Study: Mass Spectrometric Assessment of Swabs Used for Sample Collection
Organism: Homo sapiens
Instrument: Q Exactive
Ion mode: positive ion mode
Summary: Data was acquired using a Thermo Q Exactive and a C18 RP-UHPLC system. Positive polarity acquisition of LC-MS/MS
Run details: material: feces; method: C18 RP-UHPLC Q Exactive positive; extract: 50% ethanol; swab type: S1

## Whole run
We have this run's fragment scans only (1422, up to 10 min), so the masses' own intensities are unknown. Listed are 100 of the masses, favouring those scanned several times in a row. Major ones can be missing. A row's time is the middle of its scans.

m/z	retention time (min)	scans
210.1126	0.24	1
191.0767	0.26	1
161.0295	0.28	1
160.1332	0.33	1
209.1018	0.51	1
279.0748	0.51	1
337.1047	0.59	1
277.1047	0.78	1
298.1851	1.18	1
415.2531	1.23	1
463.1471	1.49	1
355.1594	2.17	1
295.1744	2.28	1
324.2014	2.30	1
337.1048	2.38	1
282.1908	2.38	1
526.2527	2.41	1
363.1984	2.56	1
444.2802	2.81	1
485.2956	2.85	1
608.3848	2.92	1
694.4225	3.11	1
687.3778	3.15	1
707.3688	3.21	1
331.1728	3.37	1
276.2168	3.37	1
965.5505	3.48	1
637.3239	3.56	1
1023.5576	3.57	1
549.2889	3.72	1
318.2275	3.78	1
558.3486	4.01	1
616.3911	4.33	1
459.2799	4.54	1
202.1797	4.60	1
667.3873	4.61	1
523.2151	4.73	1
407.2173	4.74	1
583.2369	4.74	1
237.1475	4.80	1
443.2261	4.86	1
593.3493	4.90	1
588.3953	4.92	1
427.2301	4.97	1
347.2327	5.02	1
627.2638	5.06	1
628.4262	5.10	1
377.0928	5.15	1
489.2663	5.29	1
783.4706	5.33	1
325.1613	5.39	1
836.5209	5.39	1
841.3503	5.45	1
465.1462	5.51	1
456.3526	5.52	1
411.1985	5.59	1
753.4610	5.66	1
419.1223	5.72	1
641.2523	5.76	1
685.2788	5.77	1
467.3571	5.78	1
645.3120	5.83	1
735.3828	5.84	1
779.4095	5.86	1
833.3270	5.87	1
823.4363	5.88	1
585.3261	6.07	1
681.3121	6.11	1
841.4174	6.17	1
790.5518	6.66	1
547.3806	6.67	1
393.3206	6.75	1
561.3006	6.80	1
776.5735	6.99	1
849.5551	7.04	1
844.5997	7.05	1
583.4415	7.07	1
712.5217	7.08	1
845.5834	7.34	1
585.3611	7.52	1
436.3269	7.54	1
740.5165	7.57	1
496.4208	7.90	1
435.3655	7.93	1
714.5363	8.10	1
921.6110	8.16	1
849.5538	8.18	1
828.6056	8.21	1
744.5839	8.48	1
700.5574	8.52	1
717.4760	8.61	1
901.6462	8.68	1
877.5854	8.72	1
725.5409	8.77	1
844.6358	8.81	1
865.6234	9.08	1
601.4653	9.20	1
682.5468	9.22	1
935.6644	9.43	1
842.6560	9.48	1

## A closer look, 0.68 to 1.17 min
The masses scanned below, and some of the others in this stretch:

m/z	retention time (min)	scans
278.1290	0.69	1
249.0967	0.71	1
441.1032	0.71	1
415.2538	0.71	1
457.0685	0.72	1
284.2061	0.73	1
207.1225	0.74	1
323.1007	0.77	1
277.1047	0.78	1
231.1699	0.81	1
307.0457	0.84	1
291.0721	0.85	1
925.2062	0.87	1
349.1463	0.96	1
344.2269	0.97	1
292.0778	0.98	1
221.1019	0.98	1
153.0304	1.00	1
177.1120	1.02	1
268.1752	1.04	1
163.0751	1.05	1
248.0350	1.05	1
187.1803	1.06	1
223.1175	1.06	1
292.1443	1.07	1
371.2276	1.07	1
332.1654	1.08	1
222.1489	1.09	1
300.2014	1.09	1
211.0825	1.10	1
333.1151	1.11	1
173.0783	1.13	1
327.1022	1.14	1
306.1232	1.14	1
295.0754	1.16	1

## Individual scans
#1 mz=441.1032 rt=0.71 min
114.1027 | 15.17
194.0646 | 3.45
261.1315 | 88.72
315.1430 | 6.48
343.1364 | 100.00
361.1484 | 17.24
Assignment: C14H26NaO12S+; most likely C14H26O12S as [M+Na]+. No structure assigned. Another ion of the same compound would help confirm this. Estimated probability 0.72.
Peaks:
- 361.1484 = C14H26NaO9+
- 343.1364 = C14H24NaO8+
- 261.1315 = C10H22NaO6+

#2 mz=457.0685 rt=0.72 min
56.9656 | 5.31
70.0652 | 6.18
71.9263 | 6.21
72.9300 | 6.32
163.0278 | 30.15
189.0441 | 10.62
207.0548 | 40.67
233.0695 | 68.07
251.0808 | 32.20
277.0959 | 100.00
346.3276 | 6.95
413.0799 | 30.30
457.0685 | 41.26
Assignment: Neutral losses: CO2 to 413.0799. Fragments with one fitting formula: 70.0652 C4H8N+.

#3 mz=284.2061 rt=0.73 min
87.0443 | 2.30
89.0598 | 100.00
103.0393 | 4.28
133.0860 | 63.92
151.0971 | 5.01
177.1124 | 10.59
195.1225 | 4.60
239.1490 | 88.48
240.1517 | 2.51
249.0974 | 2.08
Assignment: [M+NH4]+ of C12H26O6; best candidate, uncertain: 3,6,9,12,15-Pentaoxaheptadecan-1-ol, CCOCCOCCOCCOCCOCCO. Estimated probability 0.55. Likely class: Organooxygen compounds.
Peaks:
- 239.1490 = C10H23O6+
- 195.1225 = C8H19O5+
- 151.0971 = C6H15O4+
- 103.0393 = C4H7O3+
- 89.0598 = C4H9O2+
Ranked candidates for C12H26O6 [M+NH4]+:
- 0.55 3,6,9,12,15-Pentaoxaheptadecan-1-ol, CCOCCOCCOCCOCCOCCO
- 0.45 something else

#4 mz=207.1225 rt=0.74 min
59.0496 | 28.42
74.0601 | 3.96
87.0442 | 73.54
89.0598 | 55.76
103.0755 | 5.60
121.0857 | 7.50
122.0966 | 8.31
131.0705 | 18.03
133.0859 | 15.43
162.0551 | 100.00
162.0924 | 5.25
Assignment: Ion formula C9H19O5+; adduct and structure open. Estimated probability 0.95.
Peaks:
- 131.0705 = C6H11O3+
- 121.0857 = C5H13O3+
- 103.0755 = C5H11O2+
- 89.0598 = C4H9O2+
- 87.0442 = C4H7O2+
- 59.0496 = C3H7O+

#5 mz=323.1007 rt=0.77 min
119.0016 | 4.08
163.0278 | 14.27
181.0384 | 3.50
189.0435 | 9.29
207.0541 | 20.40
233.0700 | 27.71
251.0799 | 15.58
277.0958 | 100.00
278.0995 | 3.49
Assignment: Likely metal adduct ion. Estimated probability 0.51.

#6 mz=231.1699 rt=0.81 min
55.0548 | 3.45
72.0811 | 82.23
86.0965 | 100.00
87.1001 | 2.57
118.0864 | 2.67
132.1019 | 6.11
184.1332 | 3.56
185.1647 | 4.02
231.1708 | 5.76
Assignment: Tentatively ValylIsoleucine, CCC(C)C(NC(=O)C(N)C(C)C)C(=O)O or a related isomer (C11H22N2O3, [M+H]+). Estimated probability 0.55. Likely class: Carboxylic acids and derivatives.
Peaks:
- 231.1708 = C11H23N2O3+ (precursor)
- 185.1647 = C10H21N2O+
- 132.1019 = C6H14NO2+
- 86.0965 = C5H12N+
- 72.0811 = C4H10N+

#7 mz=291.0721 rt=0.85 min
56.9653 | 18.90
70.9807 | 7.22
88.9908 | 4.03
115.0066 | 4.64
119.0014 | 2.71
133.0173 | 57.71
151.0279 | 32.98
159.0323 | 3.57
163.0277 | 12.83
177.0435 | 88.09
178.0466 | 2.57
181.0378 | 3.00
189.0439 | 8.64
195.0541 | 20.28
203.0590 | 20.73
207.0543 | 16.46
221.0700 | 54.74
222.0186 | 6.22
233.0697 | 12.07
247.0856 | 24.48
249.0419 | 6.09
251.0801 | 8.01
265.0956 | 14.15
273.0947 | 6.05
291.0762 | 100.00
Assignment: Reads as calcium adduct ion (CaC8H20O7Na+). Estimated probability 0.58.

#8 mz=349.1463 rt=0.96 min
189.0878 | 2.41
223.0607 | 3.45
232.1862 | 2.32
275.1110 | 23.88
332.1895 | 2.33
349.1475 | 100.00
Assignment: Ion formula probably C13H26NaO9+. Estimated probability 0.52.
Peaks:
- 349.1475 = C13H26NaO9+ (precursor)
- 275.1110 = C10H20NaO7+

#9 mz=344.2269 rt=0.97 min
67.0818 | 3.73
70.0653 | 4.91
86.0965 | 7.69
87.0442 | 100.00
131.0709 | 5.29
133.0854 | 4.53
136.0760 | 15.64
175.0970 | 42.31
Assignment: [M+NH4]+ of C14H30O8, probably heptaethylene glycol, OCCOCCOCCOCCOCCOCCOCCO. Estimated probability 0.77.
Peaks:
- 175.0970 = C8H15O4+
- 131.0709 = C6H11O3+
- 87.0442 = C4H7O2+
Ranked candidates for C14H30O8 [M+NH4]+:
- 0.77 heptaethylene glycol, OCCOCCOCCOCCOCCOCCOCCO
- 0.23 something else

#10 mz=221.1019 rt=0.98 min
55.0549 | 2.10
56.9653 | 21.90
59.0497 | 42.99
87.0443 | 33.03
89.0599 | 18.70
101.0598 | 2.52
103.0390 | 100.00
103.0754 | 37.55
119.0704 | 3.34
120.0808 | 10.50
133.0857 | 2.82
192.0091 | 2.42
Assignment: Neutral losses: C5H8O4 to 89.0599, C6H10O5 to 59.0497. Tentative formulas, best first: C9H17O6+ 0.87. The first would be C9H16O6 as [M+H]+. Under C9H17O6+: assigned ions: 103.0754 C5H11O2+, 103.0390 C4H7O3+, 89.0599 C4H9O2+, 87.0443 C4H7O2+, 59.0497 C3H7O+.

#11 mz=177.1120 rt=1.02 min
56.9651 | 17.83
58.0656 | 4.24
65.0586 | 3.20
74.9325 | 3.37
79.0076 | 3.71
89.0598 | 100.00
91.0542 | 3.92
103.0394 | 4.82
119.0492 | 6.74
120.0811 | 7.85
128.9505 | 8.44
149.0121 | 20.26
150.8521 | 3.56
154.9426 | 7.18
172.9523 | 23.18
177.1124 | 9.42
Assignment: Ion formula C8H17O4+; adduct and structure open. This scan alone may not settle the call. Estimated probability 0.97.
Peaks:
- 103.0394 = C4H7O3+
- 89.0598 = C4H9O2+

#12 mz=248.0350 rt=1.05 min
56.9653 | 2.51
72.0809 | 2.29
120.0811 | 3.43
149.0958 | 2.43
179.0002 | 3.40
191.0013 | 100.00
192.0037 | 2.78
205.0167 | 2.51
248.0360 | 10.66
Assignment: Tentative formulas, best first: C9H12Cl2N3O+ 0.49; C10H11NNaO3S+ 0.10.

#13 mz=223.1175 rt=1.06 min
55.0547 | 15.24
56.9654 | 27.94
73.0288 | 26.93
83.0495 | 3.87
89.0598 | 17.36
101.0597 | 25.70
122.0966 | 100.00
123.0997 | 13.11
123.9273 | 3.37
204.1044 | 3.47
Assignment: Ion formula probably C9H19O6+.

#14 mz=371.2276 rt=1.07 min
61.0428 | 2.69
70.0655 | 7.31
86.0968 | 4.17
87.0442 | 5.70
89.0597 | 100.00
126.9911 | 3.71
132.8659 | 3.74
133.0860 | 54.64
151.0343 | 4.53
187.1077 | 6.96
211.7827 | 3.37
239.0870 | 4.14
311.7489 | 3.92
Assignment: Ion formula probably C16H35O9+. This scan alone may not settle the call. Estimated probability 0.89.
Peaks:
- 89.0597 = C4H9O2+
- 87.0442 = C4H7O2+

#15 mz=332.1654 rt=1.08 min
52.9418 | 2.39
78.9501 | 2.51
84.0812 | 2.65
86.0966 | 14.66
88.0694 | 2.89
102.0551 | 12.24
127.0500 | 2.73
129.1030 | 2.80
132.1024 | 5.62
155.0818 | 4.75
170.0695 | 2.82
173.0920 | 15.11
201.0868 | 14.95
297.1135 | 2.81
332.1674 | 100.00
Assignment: Fragments with one fitting formula: 173.0920 C7H13N2O3+, 155.0818 C7H11N2O2+, 132.1024 C6H14NO2+, 127.0500 C5H7N2O2+, 102.0551 C4H8NO2+, 86.0966 C5H12N+, 84.0812 C5H10N+. Possible markers: 86.0966 (leucine or isoleucine immonium), 84.0812 (lysine or pipecolate immonium).

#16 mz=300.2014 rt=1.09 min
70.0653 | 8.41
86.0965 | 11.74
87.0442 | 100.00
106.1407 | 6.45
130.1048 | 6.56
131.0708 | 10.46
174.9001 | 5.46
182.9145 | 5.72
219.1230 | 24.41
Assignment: Tentatively Hexaethylene glycol, OCCOCCOCCOCCOCCOCCO or a related isomer (C12H26O7, [M+NH4]+). Estimated probability 0.59.
Peaks:
- 219.1230 = C10H19O5+
- 131.0708 = C6H11O3+
- 87.0442 = C4H7O2+
Ranked candidates for C12H26O7 [M+NH4]+:
- 0.37 Hexaethylene glycol, OCCOCCOCCOCCOCCOCCO
- 0.63 something else

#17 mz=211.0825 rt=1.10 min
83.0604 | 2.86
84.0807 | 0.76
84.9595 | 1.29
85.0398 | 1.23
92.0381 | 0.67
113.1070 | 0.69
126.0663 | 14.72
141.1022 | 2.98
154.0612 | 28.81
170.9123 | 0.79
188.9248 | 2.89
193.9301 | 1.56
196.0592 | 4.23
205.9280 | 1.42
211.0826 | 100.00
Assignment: [M+H]+ of C8H10N4O3, probably 1,3,7-trimethyluric acid, Cn1c(=O)c2c(nc(O)n2C)n(C)c1=O. Estimated probability 0.82. Likely class: Imidazopyrimidines.
Peaks:
- 211.0826 = C8H11N4O3+ (precursor)
- 196.0592 = C7H8N4O3+•
- 154.0612 = C6H8N3O2+
- 126.0663 = C5H8N3O+
- 85.0398 = C3H5N2O+
- 83.0604 = C4H7N2+
Ranked candidates for C8H10N4O3 [M+H]+:
- 0.82 1,3,7-trimethyluric acid, Cn1c(=O)c2c(nc(O)n2C)n(C)c1=O
- 0.04 1,7,9-trimethyl-3H-purine-2,6,8-trione, Cn1c(=O)[nH]c2c(c1=O)n(C)c(=O)n2C
- 0.14 something else

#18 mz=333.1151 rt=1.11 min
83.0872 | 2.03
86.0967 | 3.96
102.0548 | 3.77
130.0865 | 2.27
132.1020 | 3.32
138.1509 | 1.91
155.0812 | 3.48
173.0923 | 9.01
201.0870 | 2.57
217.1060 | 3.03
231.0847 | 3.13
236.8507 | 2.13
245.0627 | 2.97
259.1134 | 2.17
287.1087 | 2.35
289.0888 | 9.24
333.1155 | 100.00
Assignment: Fragments with one fitting formula: 173.0923 C7H13N2O3+, 132.1020 C6H14NO2+, 130.0865 C6H12NO2+, 102.0548 C4H8NO2+, 86.0967 C5H12N+. Possible markers: 86.0967 (leucine or isoleucine immonium).

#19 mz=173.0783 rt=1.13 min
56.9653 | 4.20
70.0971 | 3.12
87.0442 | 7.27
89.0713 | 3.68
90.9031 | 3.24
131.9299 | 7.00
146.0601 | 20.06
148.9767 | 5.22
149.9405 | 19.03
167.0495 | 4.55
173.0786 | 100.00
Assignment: Ion formula probably C6H14NaO4+. Another ion of the same compound would help confirm this.

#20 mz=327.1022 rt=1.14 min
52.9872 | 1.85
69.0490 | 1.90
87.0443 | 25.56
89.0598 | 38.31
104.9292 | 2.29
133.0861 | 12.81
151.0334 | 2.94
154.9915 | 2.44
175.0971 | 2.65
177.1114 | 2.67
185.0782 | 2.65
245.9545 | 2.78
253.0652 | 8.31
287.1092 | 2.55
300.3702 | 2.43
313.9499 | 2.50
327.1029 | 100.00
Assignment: Fragments with one fitting formula: 89.0598 C4H9O2+, 87.0443 C4H7O2+. Possible markers: 89.0598 (polyethylene glycol unit).

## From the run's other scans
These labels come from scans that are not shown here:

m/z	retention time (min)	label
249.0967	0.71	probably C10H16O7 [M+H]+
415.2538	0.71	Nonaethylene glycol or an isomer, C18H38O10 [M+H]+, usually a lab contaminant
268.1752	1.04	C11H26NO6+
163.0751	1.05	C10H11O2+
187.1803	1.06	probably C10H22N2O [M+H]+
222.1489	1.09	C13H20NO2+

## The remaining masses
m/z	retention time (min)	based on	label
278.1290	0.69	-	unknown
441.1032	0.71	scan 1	probably C14H26O12S [M+Na]+
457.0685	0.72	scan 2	unknown
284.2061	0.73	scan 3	tentatively 3,6,9,12,15-Pentaoxaheptadecan-1-ol, C12H26O6 [M+NH4]+, usually a lab contaminant
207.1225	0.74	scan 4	C9H19O5+
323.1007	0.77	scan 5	probably a metal adduct ion
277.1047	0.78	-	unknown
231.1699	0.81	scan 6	tentatively ValylIsoleucine or an isomer, C11H22N2O3 [M+H]+
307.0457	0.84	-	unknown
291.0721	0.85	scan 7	probably a calcium adduct ion
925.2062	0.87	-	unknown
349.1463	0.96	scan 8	tentatively C13H26NaO9+
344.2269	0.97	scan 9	likely heptaethylene glycol, C14H30O8 [M+NH4]+, usually a lab contaminant
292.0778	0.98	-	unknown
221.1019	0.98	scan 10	unknown
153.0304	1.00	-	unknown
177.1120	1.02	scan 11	probably C8H17O4+
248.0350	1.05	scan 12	unknown
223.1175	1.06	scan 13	tentatively C9H19O6+
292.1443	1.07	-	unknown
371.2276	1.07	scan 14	tentatively C16H35O9+
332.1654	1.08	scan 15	unknown
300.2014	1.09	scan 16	tentatively Hexaethylene glycol or an isomer, C12H26O7 [M+NH4]+, usually a lab contaminant
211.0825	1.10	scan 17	likely 1,3,7-trimethyluric acid, C8H10N4O3 [M+H]+
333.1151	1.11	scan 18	unknown
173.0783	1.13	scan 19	tentatively C6H14NaO4+
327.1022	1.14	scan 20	unknown
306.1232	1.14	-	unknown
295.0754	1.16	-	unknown